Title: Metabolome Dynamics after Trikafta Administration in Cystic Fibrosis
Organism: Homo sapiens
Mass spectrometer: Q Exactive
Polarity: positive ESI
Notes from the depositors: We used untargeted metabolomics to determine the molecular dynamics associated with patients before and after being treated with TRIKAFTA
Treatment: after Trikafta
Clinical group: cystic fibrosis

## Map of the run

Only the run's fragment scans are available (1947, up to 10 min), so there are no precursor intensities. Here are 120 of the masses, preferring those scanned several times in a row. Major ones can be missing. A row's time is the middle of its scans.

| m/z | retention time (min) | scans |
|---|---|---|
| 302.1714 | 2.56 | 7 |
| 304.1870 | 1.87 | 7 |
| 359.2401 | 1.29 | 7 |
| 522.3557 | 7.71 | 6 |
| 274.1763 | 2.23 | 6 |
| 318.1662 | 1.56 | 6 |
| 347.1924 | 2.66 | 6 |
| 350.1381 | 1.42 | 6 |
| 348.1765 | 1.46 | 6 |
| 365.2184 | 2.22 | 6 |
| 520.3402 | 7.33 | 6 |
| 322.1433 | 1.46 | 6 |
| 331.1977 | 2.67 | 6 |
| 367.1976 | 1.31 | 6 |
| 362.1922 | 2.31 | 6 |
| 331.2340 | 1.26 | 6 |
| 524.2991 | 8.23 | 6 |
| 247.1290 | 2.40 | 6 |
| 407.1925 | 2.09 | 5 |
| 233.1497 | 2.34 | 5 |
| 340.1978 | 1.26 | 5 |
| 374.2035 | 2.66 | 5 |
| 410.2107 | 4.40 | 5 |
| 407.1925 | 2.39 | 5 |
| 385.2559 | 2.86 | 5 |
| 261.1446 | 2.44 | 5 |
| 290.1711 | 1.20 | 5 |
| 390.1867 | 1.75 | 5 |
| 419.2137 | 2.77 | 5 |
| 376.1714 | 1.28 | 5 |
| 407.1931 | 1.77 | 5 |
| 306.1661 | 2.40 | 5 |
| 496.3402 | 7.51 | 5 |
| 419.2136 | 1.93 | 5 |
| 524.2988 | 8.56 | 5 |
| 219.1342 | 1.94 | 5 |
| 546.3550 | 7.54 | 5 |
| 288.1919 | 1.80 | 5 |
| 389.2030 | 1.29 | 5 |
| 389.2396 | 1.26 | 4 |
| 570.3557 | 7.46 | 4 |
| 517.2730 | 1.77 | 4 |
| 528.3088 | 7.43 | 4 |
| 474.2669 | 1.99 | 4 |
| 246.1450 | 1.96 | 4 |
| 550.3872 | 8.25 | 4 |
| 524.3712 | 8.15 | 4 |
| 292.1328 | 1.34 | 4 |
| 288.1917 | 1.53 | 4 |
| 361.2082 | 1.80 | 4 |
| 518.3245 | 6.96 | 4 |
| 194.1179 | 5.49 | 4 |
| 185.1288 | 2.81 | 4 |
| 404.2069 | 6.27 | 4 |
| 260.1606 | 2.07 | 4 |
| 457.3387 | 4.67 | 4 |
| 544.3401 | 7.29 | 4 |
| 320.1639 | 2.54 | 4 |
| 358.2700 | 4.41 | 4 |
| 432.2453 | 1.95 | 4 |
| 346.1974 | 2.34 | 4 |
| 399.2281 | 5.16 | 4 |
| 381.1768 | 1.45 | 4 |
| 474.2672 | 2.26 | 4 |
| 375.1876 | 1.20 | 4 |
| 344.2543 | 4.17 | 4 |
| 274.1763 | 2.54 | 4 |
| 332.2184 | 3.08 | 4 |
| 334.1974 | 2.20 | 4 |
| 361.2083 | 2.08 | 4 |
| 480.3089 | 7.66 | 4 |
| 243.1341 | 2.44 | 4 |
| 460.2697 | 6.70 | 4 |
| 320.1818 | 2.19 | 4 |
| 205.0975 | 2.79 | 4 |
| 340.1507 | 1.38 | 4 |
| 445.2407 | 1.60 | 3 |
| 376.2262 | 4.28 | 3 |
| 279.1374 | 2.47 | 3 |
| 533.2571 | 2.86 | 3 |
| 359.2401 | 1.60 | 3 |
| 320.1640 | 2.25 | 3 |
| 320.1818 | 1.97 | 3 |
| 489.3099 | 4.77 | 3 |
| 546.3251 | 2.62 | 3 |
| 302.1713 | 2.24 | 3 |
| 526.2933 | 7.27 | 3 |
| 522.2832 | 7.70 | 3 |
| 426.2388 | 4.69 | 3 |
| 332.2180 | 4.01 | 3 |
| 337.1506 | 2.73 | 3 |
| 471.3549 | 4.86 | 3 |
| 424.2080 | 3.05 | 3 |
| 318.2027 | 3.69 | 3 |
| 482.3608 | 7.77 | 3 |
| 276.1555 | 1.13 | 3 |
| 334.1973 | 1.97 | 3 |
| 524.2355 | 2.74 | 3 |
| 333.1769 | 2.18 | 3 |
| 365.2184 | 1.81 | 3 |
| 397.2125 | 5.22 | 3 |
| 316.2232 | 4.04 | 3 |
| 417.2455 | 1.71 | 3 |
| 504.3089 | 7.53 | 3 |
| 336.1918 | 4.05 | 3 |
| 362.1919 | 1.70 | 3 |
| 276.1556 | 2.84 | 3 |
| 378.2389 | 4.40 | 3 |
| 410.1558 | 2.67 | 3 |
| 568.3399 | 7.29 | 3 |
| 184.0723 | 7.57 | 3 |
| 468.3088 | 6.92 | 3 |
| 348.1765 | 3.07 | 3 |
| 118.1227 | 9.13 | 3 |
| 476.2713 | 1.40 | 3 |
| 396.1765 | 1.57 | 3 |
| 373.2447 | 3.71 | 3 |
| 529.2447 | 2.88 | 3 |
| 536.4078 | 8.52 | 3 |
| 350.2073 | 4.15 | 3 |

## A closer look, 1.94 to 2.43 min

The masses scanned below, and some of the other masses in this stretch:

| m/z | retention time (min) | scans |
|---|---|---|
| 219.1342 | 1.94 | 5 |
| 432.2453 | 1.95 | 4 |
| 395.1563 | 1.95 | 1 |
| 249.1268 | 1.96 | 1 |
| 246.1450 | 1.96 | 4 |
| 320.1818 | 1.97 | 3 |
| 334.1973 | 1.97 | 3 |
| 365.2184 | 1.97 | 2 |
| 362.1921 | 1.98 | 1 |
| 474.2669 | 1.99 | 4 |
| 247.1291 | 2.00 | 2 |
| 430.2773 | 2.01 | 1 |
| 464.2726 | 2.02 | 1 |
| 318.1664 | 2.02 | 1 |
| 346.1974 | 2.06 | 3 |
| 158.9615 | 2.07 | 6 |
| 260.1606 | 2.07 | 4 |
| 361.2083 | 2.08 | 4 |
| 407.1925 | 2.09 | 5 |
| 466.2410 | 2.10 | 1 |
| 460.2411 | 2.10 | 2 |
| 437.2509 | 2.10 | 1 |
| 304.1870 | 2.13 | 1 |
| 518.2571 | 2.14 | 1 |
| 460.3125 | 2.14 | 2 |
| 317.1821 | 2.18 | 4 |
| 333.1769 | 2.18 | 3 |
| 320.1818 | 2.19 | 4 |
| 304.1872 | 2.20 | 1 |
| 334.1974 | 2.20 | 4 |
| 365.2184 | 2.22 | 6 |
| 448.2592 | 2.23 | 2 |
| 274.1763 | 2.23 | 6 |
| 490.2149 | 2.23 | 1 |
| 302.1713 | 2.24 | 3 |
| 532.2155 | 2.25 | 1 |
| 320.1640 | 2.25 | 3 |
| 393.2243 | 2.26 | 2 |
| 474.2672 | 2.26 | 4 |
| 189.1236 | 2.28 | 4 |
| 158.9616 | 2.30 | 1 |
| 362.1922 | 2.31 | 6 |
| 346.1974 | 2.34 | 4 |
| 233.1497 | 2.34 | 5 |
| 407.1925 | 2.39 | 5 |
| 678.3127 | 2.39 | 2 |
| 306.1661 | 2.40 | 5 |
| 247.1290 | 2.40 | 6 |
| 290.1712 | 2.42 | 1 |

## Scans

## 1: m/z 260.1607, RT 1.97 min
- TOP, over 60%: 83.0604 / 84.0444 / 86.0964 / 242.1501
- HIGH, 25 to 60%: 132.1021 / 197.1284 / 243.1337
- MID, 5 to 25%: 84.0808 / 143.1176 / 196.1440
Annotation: Likely formula C11H21N3O4 ([M+H]+, ion C11H22N3O4+). Likely class: Carboxylic acids and derivatives.
Peak formulas, by exact mass: 83.0604: C4H7N2+; 84.0444: C4H6NO+; 84.0808: C5H10N+; 86.0964: C5H12N+; 132.1021: C6H14NO2+; 143.1176: C7H15N2O+; 196.1440: C10H18N3O+ (CH2O2 + H2O lost); 197.1284: C10H17N2O2+ (CH5NO2 lost); 242.1501: C11H20N3O3+ (H2O lost); 243.1337: C11H19N2O4+ (NH3 lost)
Candidates for C11H21N3O4 [M+H]+, with the chance of each: 0.13 Gln-Ile, CCC(C)C(NC(=O)C(N)CCC(N)=O)C(=O)O; 0.04 Gln-Leu, CC(C)CC(NC(=O)C(N)CCC(N)=O)C(=O)O; 0.83 not listed

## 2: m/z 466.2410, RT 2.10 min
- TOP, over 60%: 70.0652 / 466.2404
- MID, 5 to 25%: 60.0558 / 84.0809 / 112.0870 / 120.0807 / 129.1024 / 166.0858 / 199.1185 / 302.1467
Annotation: By mass alone: 129.1024 C6H13N2O+, 120.0807 C8H10N+, 112.0870 C5H10N3+, 84.0809 C5H10N+, 70.0652 C4H8N+.

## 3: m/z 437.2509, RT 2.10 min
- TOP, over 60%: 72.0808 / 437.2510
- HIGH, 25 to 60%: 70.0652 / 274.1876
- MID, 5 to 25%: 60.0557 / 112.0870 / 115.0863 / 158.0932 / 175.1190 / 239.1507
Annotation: [M+H]+ of C20H32N6O5; a weak lead is Val-Arg-Tyr, CC(C)C(N)C(=O)NC(CCCN=C(N)N)C(=O)NC(Cc1ccc(O)cc1)C(=O)O or something close to it. Likely class: Polypeptides.
Peak formulas, by exact mass: 70.0652: C4H8N+; 72.0808: C4H10N+; 112.0870: C5H10N3+; 115.0863: C5H11N2O+; 158.0932: C6H12N3O2+; 175.1190: C6H15N4O2+; 239.1507: C11H19N4O2+; 274.1876: C11H24N5O3+; 437.2510: C20H33N6O5+ (precursor)
Candidates for C20H32N6O5 [M+H]+, with the chance of each: 0.29 Val-Arg-Tyr, CC(C)C(N)C(=O)NC(CCCN=C(N)N)C(=O)NC(Cc1ccc(O)cc1)C(=O)O; 0.71 not listed

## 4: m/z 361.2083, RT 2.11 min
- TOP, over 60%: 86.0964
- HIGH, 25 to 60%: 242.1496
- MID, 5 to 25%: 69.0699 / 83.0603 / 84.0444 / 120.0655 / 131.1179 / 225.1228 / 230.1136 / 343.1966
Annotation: Likely formula C15H28N4O6 ([M+H]+, ion C15H29N4O6+).
Peak formulas, by exact mass: 69.0699: C5H9+; 83.0603: C4H7N2+; 84.0444: C4H6NO+; 86.0964: C5H12N+; 120.0655: C4H10NO3+; 131.1179: C6H15N2O+; 225.1228: C11H17N2O3+; 230.1136: C9H16N3O4+; 242.1496: C11H20N3O3+; 343.1966: C15H27N4O5+ (H2O lost)
Candidates for C15H28N4O6 [M+H]+, with the chance of each: 0.24 Ile-Gln-Thr, CCC(C)C(N)C(=O)NC(CCC(N)=O)C(=O)NC(C(=O)O)C(C)O; 0.07 Leu-Gln-Thr, CC(C)CC(N)C(=O)NC(CCC(N)=O)C(=O)NC(C(=O)O)C(C)O; 0.69 not listed

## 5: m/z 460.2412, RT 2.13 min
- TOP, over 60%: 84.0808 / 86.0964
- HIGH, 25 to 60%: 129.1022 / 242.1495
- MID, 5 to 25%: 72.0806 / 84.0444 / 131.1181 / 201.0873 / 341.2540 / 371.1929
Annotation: By mass alone: 131.1181 C6H15N2O+, 129.1022 C6H13N2O+, 86.0964 C5H12N+, 84.0808 C5H10N+, 84.0444 C4H6NO+, 72.0806 C4H10N+. Candidate ion formulas, none certain: C19H34N5O8+ 0.10.

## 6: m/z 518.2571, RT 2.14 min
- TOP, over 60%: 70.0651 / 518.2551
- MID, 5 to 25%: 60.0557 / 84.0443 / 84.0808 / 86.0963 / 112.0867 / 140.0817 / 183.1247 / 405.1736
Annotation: By mass alone: 140.0817 C6H10N3O+, 112.0867 C5H10N3+, 86.0963 C5H12N+, 84.0808 C5H10N+, 84.0443 C4H6NO+, 70.0651 C4H8N+.

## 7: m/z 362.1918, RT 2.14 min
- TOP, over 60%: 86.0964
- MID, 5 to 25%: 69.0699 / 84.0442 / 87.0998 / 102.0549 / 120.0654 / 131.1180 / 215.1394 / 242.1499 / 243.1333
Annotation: Likely formula C15H27N3O7 ([M+H]+, ion C15H28N3O7+). Likely class: Polypeptides.
Peak formulas, by exact mass: 69.0699: C5H9+; 84.0442: C4H6NO+; 86.0964: C5H12N+; 102.0549: C4H8NO2+; 120.0654: C4H10NO3+; 131.1180: C6H15N2O+; 215.1394: C10H19N2O3+; 242.1499: C11H20N3O3+; 243.1333: C11H19N2O4+
Candidates for C15H27N3O7 [M+H]+, with the chance of each: 0.25 Ile-Glu-Thr, CCC(C)C(N)C(=O)NC(CCC(=O)O)C(=O)NC(C(=O)O)C(C)O; 0.05 Leu-Glu-Thr, CC(C)CC(N)C(=O)NC(CCC(=O)O)C(=O)NC(C(=O)O)C(C)O; 0.70 not listed

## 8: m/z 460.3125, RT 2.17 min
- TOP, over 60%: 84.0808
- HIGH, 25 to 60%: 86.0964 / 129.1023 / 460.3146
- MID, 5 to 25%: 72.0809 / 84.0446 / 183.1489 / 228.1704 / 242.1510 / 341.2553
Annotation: Likely formula C21H41N5O6 ([M+H]+, ion C21H42N5O6+).
Peak formulas, by exact mass: 72.0809: C4H10N+; 84.0446: C4H6NO+; 84.0808: C5H10N+; 86.0964: C5H12N+; 129.1023: C6H13N2O+; 183.1489: C10H19N2O+; 228.1704: C11H22N3O2+; 341.2553: C17H33N4O3+; 460.3146: C21H42N5O6+ (precursor)
Candidates for C21H41N5O6 [M+H]+, with the chance of each: 0.08 CC(C)CC(NC(=O)C(NC(=O)C(N)CCCCN)C(C)C)C(=O)NC(C(=O)O)C(C)O (in silico); 0.03 CCC(C)C(NC(=O)C(NC(=O)C(N)CCCCN)C(C)C)C(=O)NC(C(=O)O)C(C)O (in silico); 0.89 not listed

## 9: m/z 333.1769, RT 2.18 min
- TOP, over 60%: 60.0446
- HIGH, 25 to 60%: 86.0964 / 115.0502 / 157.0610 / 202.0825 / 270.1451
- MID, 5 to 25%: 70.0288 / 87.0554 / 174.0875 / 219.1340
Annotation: [M+H]+ of C13H24N4O6; a weak lead is Ser-Asn-Ile, CCC(C)C(NC(=O)C(CC(N)=O)NC(=O)C(N)CO)C(=O)O or something close to it. Likely class: Carboxylic acids and derivatives.
Peak formulas, by exact mass: 60.0446: C2H6NO+; 70.0288: C3H4NO+; 86.0964: C5H12N+; 87.0554: C3H7N2O+; 115.0502: C4H7N2O2+; 157.0610: C6H9N2O3+; 174.0875: C6H12N3O3+; 202.0825: C7H12N3O4+; 219.1340: C9H19N2O4+; 270.1451: C12H20N3O4+ (CH5NO2 lost)
Candidates for C13H24N4O6 [M+H]+, with the chance of each: 0.18 Ser-Asn-Ile, CCC(C)C(NC(=O)C(CC(N)=O)NC(=O)C(N)CO)C(=O)O; 0.04 Ser-Asn-Leu, CC(C)CC(NC(=O)C(CC(N)=O)NC(=O)C(N)CO)C(=O)O; 0.78 not listed

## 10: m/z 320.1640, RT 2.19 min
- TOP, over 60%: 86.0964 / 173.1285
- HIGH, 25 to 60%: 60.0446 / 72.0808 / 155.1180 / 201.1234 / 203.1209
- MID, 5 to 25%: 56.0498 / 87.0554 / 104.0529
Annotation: Likely formula C13H25N3O4S ([M+H]+, ion C13H26N3O4S+).
Peak formulas, by exact mass: 56.0498: C3H6N+; 60.0446: C2H6NO+; 72.0808: C4H10N+; 86.0964: C5H12N+; 87.0554: C3H7N2O+; 104.0529: C4H10NS+; 155.1180: C8H15N2O+; 173.1285: C8H17N2O2+; 201.1234: C9H17N2O3+; 203.1209: C9H19N2OS+

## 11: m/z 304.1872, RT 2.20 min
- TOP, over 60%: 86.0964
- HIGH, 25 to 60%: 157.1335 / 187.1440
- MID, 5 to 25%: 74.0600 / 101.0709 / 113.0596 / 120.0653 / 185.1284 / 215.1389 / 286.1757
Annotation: Likely formula C13H25N3O5 ([M+H]+, ion C13H26N3O5+). Likely class: Polypeptides.
Peak formulas, by exact mass: 74.0600: C3H8NO+; 86.0964: C5H12N+; 101.0709: C4H9N2O+; 113.0596: C6H9O2+; 120.0653: C4H10NO3+; 157.1335: C8H17N2O+; 185.1284: C9H17N2O2+; 187.1440: C9H19N2O2+; 215.1389: C10H19N2O3+ (C3H7NO2 lost); 286.1757: C13H24N3O4+ (H2O lost)
Candidates for C13H25N3O5 [M+H]+, with the chance of each: 0.23 Ile-Ala-Thr, CCC(C)C(N)C(=O)NC(C)C(=O)NC(C(=O)O)C(C)O; 0.04 Ile-Thr-Ala, CCC(C)C(N)C(=O)NC(C(=O)NC(C)C(=O)O)C(C)O; 0.73 not listed

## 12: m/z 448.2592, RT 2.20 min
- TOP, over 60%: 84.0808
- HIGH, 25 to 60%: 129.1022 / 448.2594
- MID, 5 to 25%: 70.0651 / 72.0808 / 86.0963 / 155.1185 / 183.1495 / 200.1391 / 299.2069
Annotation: By mass alone: 129.1022 C6H13N2O+, 86.0963 C5H12N+, 84.0808 C5H10N+, 72.0808 C4H10N+, 70.0651 C4H8N+. Candidate ion formulas, none certain: C27H34N3O3+ 0.36.

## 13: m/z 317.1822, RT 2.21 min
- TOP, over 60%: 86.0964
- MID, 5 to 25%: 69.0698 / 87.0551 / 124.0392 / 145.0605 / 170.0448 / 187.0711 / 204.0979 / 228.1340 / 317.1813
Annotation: [M+H]+ of C13H24N4O5; a weak lead is Leu-Asn-Ala, CC(C)CC(N)C(=O)NC(CC(N)=O)C(=O)NC(C)C(=O)O or something close to it. Likely class: Polypeptides.
Peak formulas, by exact mass: 69.0698: C5H9+; 86.0964: C5H12N+; 87.0551: C3H7N2O+; 124.0392: C6H6NO2+; 145.0605: C5H9N2O3+; 170.0448: C7H8NO4+; 187.0711: C7H11N2O4+; 204.0979: C7H14N3O4+; 228.1340: C10H18N3O3+ (C3H7NO2 lost); 317.1813: C13H25N4O5+ (precursor)
Candidates for C13H24N4O5 [M+H]+, with the chance of each: 0.30 Leu-Asn-Ala, CC(C)CC(N)C(=O)NC(CC(N)=O)C(=O)NC(C)C(=O)O; 0.13 Ile-Asn-Ala, CCC(C)C(N)C(=O)NC(CC(N)=O)C(=O)NC(C)C(=O)O; 0.57 not listed

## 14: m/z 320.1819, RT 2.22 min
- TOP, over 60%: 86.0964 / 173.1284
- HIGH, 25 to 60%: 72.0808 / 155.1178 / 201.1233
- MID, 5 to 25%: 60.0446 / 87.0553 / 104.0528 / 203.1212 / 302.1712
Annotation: Likely formula C13H25N3O6 ([M+H]+, ion C13H26N3O6+). Likely class: Polypeptides.
Peak formulas, by exact mass: 60.0446: C2H6NO+; 72.0808: C4H10N+; 86.0964: C5H12N+; 87.0553: C3H7N2O+; 155.1178: C8H15N2O+; 173.1284: C8H17N2O2+; 201.1233: C9H17N2O3+; 302.1712: C13H24N3O5+ (H2O lost)

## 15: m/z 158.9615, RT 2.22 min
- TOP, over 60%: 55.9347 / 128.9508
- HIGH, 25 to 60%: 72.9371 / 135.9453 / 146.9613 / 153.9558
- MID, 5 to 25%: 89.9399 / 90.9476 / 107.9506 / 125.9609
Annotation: Reads as salt cluster ion.

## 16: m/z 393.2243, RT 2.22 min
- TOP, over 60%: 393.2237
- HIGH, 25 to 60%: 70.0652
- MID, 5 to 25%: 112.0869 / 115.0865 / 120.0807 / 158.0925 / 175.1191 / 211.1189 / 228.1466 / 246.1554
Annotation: [M+H]+ of C18H28N6O4; a weak lead is Ala-Arg-Phe, CC(N)C(=O)NC(CCCN=C(N)N)C(=O)NC(Cc1ccccc1)C(=O)O or something close to it. Likely class: Polypeptides.
Peak formulas, by exact mass: 70.0652: C4H8N+; 112.0869: C5H10N3+; 115.0865: C5H11N2O+; 120.0807: C8H10N+; 158.0925: C6H12N3O2+; 175.1191: C6H15N4O2+; 211.1189: C9H15N4O2+; 246.1554: C9H20N5O3+; 393.2237: C18H29N6O4+ (precursor)

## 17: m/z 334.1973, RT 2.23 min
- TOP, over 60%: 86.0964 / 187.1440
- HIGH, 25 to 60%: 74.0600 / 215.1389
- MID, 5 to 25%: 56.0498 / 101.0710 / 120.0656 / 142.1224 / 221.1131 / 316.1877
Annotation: Likely formula C14H27N3O6 ([M+H]+, ion C14H28N3O6+). Likely class: Polypeptides.
Peak formulas, by exact mass: 56.0498: C3H6N+; 74.0600: C3H8NO+; 86.0964: C5H12N+; 101.0710: C4H9N2O+; 120.0656: C4H10NO3+; 142.1224: C8H16NO+; 187.1440: C9H19N2O2+; 215.1389: C10H19N2O3+; 221.1131: C8H17N2O5+; 316.1877: C14H26N3O5+ (H2O lost)
Candidates for C14H27N3O6 [M+H]+, with the chance of each: 0.19 Thr-Leu-Thr, CC(C)CC(NC(=O)C(N)C(C)O)C(=O)NC(C(=O)O)C(C)O; 0.11 Thr-Ile-Thr, CCC(C)C(NC(=O)C(N)C(C)O)C(=O)NC(C(=O)O)C(C)O; 0.70 not listed

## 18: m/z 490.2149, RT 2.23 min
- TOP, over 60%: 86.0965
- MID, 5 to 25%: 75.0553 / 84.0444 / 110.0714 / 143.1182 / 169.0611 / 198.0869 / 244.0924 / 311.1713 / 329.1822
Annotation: Ion formula probably C19H32N5O10+. This ion alone may not settle the call.
Peak formulas, by exact mass: 75.0553: C2H7N2O+; 84.0444: C4H6NO+; 86.0965: C5H12N+; 110.0714: C5H8N3+; 143.1182: C7H15N2O+; 169.0611: C7H9N2O3+; 198.0869: C8H12N3O3+; 244.0924: C9H14N3O5+; 311.1713: C14H23N4O4+; 329.1822: C14H25N4O5+

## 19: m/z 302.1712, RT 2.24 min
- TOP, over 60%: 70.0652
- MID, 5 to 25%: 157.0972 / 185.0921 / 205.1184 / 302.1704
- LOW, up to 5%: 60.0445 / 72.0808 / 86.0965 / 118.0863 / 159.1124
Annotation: [M+H]+ of C13H23N3O5; probably Ser-Pro-Val, CC(C)C(NC(=O)C1CCCN1C(=O)C(N)CO)C(=O)O or a near isomer. Likely class: Carboxylic acids and derivatives.
Peak formulas, by exact mass: 60.0445: C2H6NO+; 70.0652: C4H8N+; 157.0972: C7H13N2O2+; 185.0921: C8H13N2O3+; 205.1184: C8H17N2O4+ (C5H7NO lost); 302.1704: C13H24N3O5+ (precursor)

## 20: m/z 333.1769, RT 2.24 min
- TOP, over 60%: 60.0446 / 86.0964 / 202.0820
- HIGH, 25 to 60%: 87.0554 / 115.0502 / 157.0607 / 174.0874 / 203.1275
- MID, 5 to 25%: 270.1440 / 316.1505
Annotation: [M+H]+ of C13H24N4O6; a weak lead is Ser-Asn-Ile, CCC(C)C(NC(=O)C(CC(N)=O)NC(=O)C(N)CO)C(=O)O or something close to it. Likely class: Carboxylic acids and derivatives.
Peak formulas, by exact mass: 60.0446: C2H6NO+; 86.0964: C5H12N+; 87.0554: C3H7N2O+; 115.0502: C4H7N2O2+; 157.0607: C6H9N2O3+; 174.0874: C6H12N3O3+; 202.0820: C7H12N3O4+; 203.1275: C10H19O4+; 270.1440: C12H20N3O4+ (CH5NO2 lost); 316.1505: C13H22N3O6+ (NH3 lost)
Candidates for C13H24N4O6 [M+H]+, with the chance of each: 0.18 Ser-Asn-Ile, CCC(C)C(NC(=O)C(CC(N)=O)NC(=O)C(N)CO)C(=O)O; 0.04 Ser-Asn-Leu, CC(C)CC(NC(=O)C(CC(N)=O)NC(=O)C(N)CO)C(=O)O; 0.78 not listed

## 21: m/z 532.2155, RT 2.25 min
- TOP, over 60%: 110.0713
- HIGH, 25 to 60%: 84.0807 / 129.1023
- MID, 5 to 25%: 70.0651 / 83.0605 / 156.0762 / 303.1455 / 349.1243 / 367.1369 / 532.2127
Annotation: Likely formula C23H29N7O8 ([M+H]+, ion C23H30N7O8+). Likely class: Polypeptides. A better scan would help confirm this.
Peak formulas, by exact mass: 70.0651: C4H8N+; 83.0605: C4H7N2+; 84.0807: C5H10N+; 110.0713: C5H8N3+; 129.1023: C6H13N2O+; 156.0762: C6H10N3O2+; 303.1455: C15H19N4O3+; 367.1369: C14H19N6O6+; 532.2127: C23H30N7O8+ (precursor)
Candidates for C23H29N7O8 [M+H]+, with the chance of each: 0.13 NC(=O)CC(NC(=O)C(CC(=O)O)NC(=O)C(N)Cc1cnc[nH]1)C(=O)NC(Cc1ccccc1)C(=O)O (in silico); 0.87 not listed

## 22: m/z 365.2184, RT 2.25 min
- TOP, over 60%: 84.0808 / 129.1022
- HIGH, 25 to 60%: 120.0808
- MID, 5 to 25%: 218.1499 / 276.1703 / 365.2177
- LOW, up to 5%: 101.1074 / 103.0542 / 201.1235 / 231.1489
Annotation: [M+H]+ of C18H28N4O4; a weak lead is Lys-Ala-Phe, CC(NC(=O)C(N)CCCCN)C(=O)NC(Cc1ccccc1)C(=O)O or something close to it.
Peak formulas, by exact mass: 84.0808: C5H10N+; 120.0808: C8H10N+; 129.1022: C6H13N2O+; 218.1499: C9H20N3O3+; 231.1489: C14H19N2O+; 276.1703: C15H22N3O2+ (C3H7NO2 lost); 365.2177: C18H29N4O4+ (precursor)

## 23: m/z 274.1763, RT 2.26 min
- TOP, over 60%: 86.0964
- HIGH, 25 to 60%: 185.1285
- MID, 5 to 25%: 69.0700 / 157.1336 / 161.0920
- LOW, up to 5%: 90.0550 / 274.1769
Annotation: Likely formula C12H23N3O4 ([M+H]+, ion C12H24N3O4+). Likely class: Polypeptides.
Peak formulas, by exact mass: 69.0700: C5H9+; 86.0964: C5H12N+; 157.1336: C8H17N2O+; 161.0920: C6H13N2O3+; 185.1285: C9H17N2O2+ (C3H7NO2 lost); 274.1769: C12H24N3O4+ (precursor)
Candidates for C12H23N3O4 [M+H]+, with the chance of each: 0.13 Ile-Ala-Ala, CCC(C)C(N)C(=O)NC(C)C(=O)NC(C)C(=O)O; 0.07 Leu-Ala-Ala, CC(C)CC(N)C(=O)NC(C)C(=O)NC(C)C(=O)O; 0.05 Ala-Ile-Ala, CCC(C)C(NC(=O)C(C)N)C(=O)NC(C)C(=O)O; 0.03 Ala-Leu-Ala, CC(C)CC(NC(=O)C(C)N)C(=O)NC(C)C(=O)O; 0.72 not listed

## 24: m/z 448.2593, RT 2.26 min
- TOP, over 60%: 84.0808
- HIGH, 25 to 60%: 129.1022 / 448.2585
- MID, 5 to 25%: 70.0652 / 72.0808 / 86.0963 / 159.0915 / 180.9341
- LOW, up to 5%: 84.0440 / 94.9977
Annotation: Candidate ion formulas, none certain: C27H34N3O3+ 0.81. If right, neutral C27H33N3O3, [M+H]+. Under C27H34N3O3+: assigned product ions: 159.0915 C10H11N2+, 129.1022 C6H13N2O+, 86.0963 C5H12N+, 84.0808 C5H10N+, 84.0440 C4H6NO+, 72.0808 C4H10N+, 70.0652 C4H8N+.

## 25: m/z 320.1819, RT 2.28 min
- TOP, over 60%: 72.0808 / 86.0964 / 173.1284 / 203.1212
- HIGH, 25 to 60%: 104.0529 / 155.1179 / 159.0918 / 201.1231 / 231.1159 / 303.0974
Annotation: Ion formula probably C13H26N3O6+.
Peak formulas, by exact mass: 72.0808: C4H10N+; 86.0964: C5H12N+; 155.1179: C8H15N2O+; 159.0918: C10H11N2+; 173.1284: C8H17N2O2+; 201.1231: C9H17N2O3+
Candidates for C13H25N3O6 [M+H]+, with the chance of each: 0.31 Ser-Ile-Thr, CCC(C)C(NC(=O)C(N)CO)C(=O)NC(C(=O)O)C(C)O; 0.10 Ser-Leu-Thr, CC(C)CC(NC(=O)C(N)CO)C(=O)NC(C(=O)O)C(C)O; 0.59 not listed

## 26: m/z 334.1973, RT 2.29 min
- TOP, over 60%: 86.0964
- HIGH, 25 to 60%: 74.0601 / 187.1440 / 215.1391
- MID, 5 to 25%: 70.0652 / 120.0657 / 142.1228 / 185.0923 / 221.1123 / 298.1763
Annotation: [M+H]+ of C14H27N3O6; a weak lead is Thr-Thr-Ile, CCC(C)C(NC(=O)C(NC(=O)C(N)C(C)O)C(C)O)C(=O)O or something close to it. Likely class: Polypeptides.
Peak formulas, by exact mass: 70.0652: C4H8N+; 74.0601: C3H8NO+; 86.0964: C5H12N+; 120.0657: C4H10NO3+; 142.1228: C8H16NO+; 185.0923: C8H13N2O3+; 187.1440: C9H19N2O2+; 215.1391: C10H19N2O3+; 221.1123: C8H17N2O5+; 298.1763: C14H24N3O4+ (2 H2O lost)

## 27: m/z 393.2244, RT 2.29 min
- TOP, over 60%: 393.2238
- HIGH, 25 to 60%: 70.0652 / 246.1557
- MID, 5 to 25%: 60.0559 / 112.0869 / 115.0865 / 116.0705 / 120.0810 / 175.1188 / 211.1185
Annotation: [M+H]+ of C18H28N6O4; a weak lead is Ala-Arg-Phe, CC(N)C(=O)NC(CCCN=C(N)N)C(=O)NC(Cc1ccccc1)C(=O)O or something close to it. Likely class: Polypeptides.
Peak formulas, by exact mass: 70.0652: C4H8N+; 112.0869: C5H10N3+; 115.0865: C5H11N2O+; 116.0705: C5H10NO2+; 120.0810: C8H10N+; 175.1188: C6H15N4O2+; 211.1185: C9H15N4O2+; 246.1557: C9H20N5O3+; 393.2238: C18H29N6O4+ (precursor)

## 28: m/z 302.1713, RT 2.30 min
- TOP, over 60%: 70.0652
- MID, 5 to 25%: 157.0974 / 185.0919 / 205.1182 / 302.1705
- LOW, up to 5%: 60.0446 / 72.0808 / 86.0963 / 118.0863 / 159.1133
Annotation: Ion formula C13H24N3O5+; adduct and structure open. Likely class: Carboxylic acids and derivatives.
Peak formulas, by exact mass: 70.0652: C4H8N+; 157.0974: C7H13N2O2+; 185.0919: C8H13N2O3+; 205.1182: C8H17N2O4+ (C5H7NO lost); 302.1705: C13H24N3O5+ (precursor)

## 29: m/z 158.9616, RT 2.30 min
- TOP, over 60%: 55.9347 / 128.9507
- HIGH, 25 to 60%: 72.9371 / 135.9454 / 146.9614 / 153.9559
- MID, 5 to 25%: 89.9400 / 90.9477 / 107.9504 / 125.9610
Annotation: Reads as salt cluster ion.

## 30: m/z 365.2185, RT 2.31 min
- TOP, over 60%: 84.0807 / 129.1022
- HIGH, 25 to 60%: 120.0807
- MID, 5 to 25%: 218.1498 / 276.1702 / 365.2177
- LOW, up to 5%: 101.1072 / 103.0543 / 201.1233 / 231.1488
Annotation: [M+H]+ of C18H28N4O4; a weak lead is Lys-Ala-Phe, CC(NC(=O)C(N)CCCCN)C(=O)NC(Cc1ccccc1)C(=O)O or something close to it.
Peak formulas, by exact mass: 84.0807: C5H10N+; 120.0807: C8H10N+; 129.1022: C6H13N2O+; 218.1498: C9H20N3O3+; 276.1702: C15H22N3O2+ (C3H7NO2 lost); 365.2177: C18H29N4O4+ (precursor)

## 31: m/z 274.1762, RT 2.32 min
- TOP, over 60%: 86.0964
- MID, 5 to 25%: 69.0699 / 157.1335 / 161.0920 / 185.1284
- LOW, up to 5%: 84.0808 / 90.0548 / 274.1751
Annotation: Likely formula C12H23N3O4 ([M+H]+, ion C12H24N3O4+). Likely class: Polypeptides.
Peak formulas, by exact mass: 69.0699: C5H9+; 86.0964: C5H12N+; 157.1335: C8H17N2O+; 161.0920: C6H13N2O3+; 185.1284: C9H17N2O2+ (C3H7NO2 lost); 274.1751: C12H24N3O4+ (precursor)
Candidates for C12H23N3O4 [M+H]+, with the chance of each: 0.13 Ile-Ala-Ala, CCC(C)C(N)C(=O)NC(C)C(=O)NC(C)C(=O)O; 0.07 Leu-Ala-Ala, CC(C)CC(N)C(=O)NC(C)C(=O)NC(C)C(=O)O; 0.05 Ala-Ile-Ala, CCC(C)C(NC(=O)C(C)N)C(=O)NC(C)C(=O)O; 0.03 Ala-Leu-Ala, CC(C)CC(NC(=O)C(C)N)C(=O)NC(C)C(=O)O; 0.72 not listed

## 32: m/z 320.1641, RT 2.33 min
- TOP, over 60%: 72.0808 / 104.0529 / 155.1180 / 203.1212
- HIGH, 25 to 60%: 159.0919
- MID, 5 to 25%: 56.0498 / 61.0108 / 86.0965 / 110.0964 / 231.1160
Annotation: Likely formula C13H25N3O4S ([M+H]+, ion C13H26N3O4S+). Likely class: Carboxylic acids and derivatives.
Peak formulas, by exact mass: 56.0498: C3H6N+; 61.0108: C2H5S+; 72.0808: C4H10N+; 86.0965: C5H12N+; 104.0529: C4H10NS+; 110.0964: C7H12N+; 155.1180: C8H15N2O+; 159.0919: C10H11N2+; 203.1212: C9H19N2OS+; 231.1160: C10H19N2O2S+ (C3H7NO2 lost)
Candidates for C13H25N3O4S [M+H]+, with the chance of each: 0.44 Val-Met-Ala, CSCCC(NC(=O)C(N)C(C)C)C(=O)NC(C)C(=O)O; 0.56 not listed

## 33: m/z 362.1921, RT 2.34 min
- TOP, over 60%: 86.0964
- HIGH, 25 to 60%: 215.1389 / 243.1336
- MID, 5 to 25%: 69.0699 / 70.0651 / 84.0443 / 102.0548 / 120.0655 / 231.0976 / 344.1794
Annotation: Likely formula C15H27N3O7 ([M+H]+, ion C15H28N3O7+). Likely class: Polypeptides.
Peak formulas, by exact mass: 69.0699: C5H9+; 70.0651: C4H8N+; 84.0443: C4H6NO+; 86.0964: C5H12N+; 102.0548: C4H8NO2+; 120.0655: C4H10NO3+; 215.1389: C10H19N2O3+; 231.0976: C9H15N2O5+; 243.1336: C11H19N2O4+
Candidates for C15H27N3O7 [M+H]+, with the chance of each: 0.25 Ile-Glu-Thr, CCC(C)C(N)C(=O)NC(CCC(=O)O)C(=O)NC(C(=O)O)C(C)O; 0.05 Leu-Glu-Thr, CC(C)CC(N)C(=O)NC(CCC(=O)O)C(=O)NC(C(=O)O)C(C)O; 0.70 not listed

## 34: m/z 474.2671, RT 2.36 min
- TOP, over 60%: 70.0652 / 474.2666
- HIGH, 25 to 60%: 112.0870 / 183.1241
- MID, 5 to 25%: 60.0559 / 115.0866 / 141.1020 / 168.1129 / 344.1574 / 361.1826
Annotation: Likely formula C19H35N7O7 ([M+H]+, ion C19H36N7O7+).
Peak formulas, by exact mass: 70.0652: C4H8N+; 112.0870: C5H10N3+; 115.0866: C5H11N2O+; 141.1020: C7H13N2O+; 168.1129: C8H14N3O+; 183.1241: C8H15N4O+; 344.1574: C13H22N5O6+; 361.1826: C13H25N6O6+; 474.2666: C19H36N7O7+ (precursor)

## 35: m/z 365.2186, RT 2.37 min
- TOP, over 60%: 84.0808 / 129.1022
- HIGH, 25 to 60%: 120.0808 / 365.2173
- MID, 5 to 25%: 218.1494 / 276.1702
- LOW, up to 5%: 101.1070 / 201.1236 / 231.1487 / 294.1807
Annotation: [M+H]+ of C18H28N4O4; a weak lead is Lys-Ala-Phe, CC(NC(=O)C(N)CCCCN)C(=O)NC(Cc1ccccc1)C(=O)O or something close to it.
Peak formulas, by exact mass: 84.0808: C5H10N+; 120.0808: C8H10N+; 129.1022: C6H13N2O+; 218.1494: C9H20N3O3+; 276.1702: C15H22N3O2+ (C3H7NO2 lost); 365.2173: C18H29N4O4+ (precursor)

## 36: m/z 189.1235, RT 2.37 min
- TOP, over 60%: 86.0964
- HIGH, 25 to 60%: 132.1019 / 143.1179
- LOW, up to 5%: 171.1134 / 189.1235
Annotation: Likely formula C8H16N2O3 ([M+H]+, ion C8H17N2O3+). Likely class: Carboxylic acids and derivatives.
Peak formulas, by exact mass: 86.0964: C5H12N+; 132.1019: C6H14NO2+ (C2H3NO lost); 143.1179: C7H15N2O+ (CH2O2 lost); 189.1235: C8H17N2O3+ (precursor)
Candidates for C8H16N2O3 [M+H]+, with the chance of each: 0.16 Gly-Ile, CCC(C)C(NC(=O)CN)C(=O)O; 0.12 Gly-Leu, CC(C)CC(NC(=O)CN)C(=O)O; 0.72 not listed

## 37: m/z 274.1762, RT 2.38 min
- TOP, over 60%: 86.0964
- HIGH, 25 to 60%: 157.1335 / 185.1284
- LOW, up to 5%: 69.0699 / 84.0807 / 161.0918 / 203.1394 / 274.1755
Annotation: Likely formula C12H23N3O4 ([M+H]+, ion C12H24N3O4+). Likely class: Polypeptides.
Peak formulas, by exact mass: 86.0964: C5H12N+; 157.1335: C8H17N2O+; 161.0918: C6H13N2O3+; 185.1284: C9H17N2O2+ (C3H7NO2 lost); 274.1755: C12H24N3O4+ (precursor)
Candidates for C12H23N3O4 [M+H]+, with the chance of each: 0.13 Ile-Ala-Ala, CCC(C)C(N)C(=O)NC(C)C(=O)NC(C)C(=O)O; 0.07 Leu-Ala-Ala, CC(C)CC(N)C(=O)NC(C)C(=O)NC(C)C(=O)O; 0.05 Ala-Ile-Ala, CCC(C)C(NC(=O)C(C)N)C(=O)NC(C)C(=O)O; 0.03 Ala-Leu-Ala, CC(C)CC(NC(=O)C(C)N)C(=O)NC(C)C(=O)O; 0.72 not listed

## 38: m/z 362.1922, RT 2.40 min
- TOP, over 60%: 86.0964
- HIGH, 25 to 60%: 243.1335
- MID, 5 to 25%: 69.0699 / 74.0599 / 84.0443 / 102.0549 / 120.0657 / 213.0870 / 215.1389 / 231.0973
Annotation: Likely formula C15H27N3O7 ([M+H]+, ion C15H28N3O7+). Likely class: Polypeptides.
Peak formulas, by exact mass: 69.0699: C5H9+; 74.0599: C3H8NO+; 84.0443: C4H6NO+; 86.0964: C5H12N+; 102.0549: C4H8NO2+; 120.0657: C4H10NO3+; 213.0870: C9H13N2O4+; 215.1389: C10H19N2O3+; 231.0973: C9H15N2O5+; 243.1335: C11H19N2O4+
Candidates for C15H27N3O7 [M+H]+, with the chance of each: 0.25 Ile-Glu-Thr, CCC(C)C(N)C(=O)NC(CCC(=O)O)C(=O)NC(C(=O)O)C(C)O; 0.05 Leu-Glu-Thr, CC(C)CC(N)C(=O)NC(CCC(=O)O)C(=O)NC(C(=O)O)C(C)O; 0.70 not listed

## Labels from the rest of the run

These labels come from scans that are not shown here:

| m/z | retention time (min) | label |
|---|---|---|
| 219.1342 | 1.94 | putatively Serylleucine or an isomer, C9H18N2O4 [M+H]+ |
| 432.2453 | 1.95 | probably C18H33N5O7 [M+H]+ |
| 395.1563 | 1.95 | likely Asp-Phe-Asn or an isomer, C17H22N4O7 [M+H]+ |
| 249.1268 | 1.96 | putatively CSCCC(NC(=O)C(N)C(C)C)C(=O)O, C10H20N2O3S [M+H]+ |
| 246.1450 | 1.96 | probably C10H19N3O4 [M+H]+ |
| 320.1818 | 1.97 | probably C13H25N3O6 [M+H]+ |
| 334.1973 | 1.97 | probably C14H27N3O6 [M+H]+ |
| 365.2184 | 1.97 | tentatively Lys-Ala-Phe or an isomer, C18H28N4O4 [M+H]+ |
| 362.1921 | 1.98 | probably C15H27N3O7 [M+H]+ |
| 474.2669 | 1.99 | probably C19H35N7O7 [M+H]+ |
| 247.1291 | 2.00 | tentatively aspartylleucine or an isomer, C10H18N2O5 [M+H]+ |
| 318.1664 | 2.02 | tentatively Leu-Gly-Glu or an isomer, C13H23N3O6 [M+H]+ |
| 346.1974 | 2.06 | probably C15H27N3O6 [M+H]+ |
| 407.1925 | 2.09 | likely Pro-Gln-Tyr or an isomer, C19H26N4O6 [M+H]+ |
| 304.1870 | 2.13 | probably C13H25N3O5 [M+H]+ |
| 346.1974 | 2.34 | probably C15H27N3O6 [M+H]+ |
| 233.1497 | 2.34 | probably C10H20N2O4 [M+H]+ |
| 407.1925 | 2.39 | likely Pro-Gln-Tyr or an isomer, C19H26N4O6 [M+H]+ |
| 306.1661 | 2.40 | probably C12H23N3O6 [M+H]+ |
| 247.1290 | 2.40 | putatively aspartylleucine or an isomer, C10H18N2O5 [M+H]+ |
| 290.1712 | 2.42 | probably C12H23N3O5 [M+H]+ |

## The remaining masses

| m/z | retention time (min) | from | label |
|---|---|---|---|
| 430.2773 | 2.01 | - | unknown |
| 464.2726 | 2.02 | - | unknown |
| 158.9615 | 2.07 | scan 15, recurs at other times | probably a salt cluster ion (perhaps background, or a peak's tail) |
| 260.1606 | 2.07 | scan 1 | probably C11H21N3O4 [M+H]+ |
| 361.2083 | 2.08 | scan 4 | probably C15H28N4O6 [M+H]+ |
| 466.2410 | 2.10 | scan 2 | unknown |
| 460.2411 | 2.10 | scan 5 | unknown |
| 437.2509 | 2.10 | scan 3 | tentatively Val-Arg-Tyr or an isomer, C20H32N6O5 [M+H]+ |
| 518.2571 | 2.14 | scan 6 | unknown |
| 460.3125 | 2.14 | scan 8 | probably C21H41N5O6 [M+H]+ |
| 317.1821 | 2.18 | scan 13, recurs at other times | tentatively Leu-Asn-Ala or an isomer, C13H24N4O5 [M+H]+ (perhaps background, or a peak's tail) |
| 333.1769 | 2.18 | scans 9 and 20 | tentatively Ser-Asn-Ile or an isomer, C13H24N4O6 [M+H]+ |
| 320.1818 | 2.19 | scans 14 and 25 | probably C13H25N3O6 [M+H]+ |
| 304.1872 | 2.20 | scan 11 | probably C13H25N3O5 [M+H]+ |
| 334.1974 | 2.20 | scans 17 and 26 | tentatively Thr-Thr-Ile or an isomer, C14H27N3O6 [M+H]+ |
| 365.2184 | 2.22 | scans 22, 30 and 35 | tentatively Lys-Ala-Phe or an isomer, C18H28N4O4 [M+H]+ |
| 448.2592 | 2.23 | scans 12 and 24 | unknown |
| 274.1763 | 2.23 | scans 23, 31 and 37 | probably C12H23N3O4 [M+H]+ |
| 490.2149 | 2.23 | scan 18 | tentatively C19H32N5O10+ |
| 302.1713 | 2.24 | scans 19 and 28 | likely Ser-Pro-Val or an isomer, C13H23N3O5 [M+H]+ |
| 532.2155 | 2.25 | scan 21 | probably C23H29N7O8 [M+H]+ |
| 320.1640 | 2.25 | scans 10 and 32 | probably C13H25N3O4S [M+H]+ |
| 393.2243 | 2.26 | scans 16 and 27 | tentatively Ala-Arg-Phe or an isomer, C18H28N6O4 [M+H]+ |
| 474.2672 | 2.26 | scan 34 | probably C19H35N7O7 [M+H]+ |
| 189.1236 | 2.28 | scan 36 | probably C8H16N2O3 [M+H]+ |
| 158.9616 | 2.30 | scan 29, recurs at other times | probably a salt cluster ion (perhaps background, or a peak's tail) |
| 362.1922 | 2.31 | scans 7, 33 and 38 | probably C15H27N3O7 [M+H]+ |
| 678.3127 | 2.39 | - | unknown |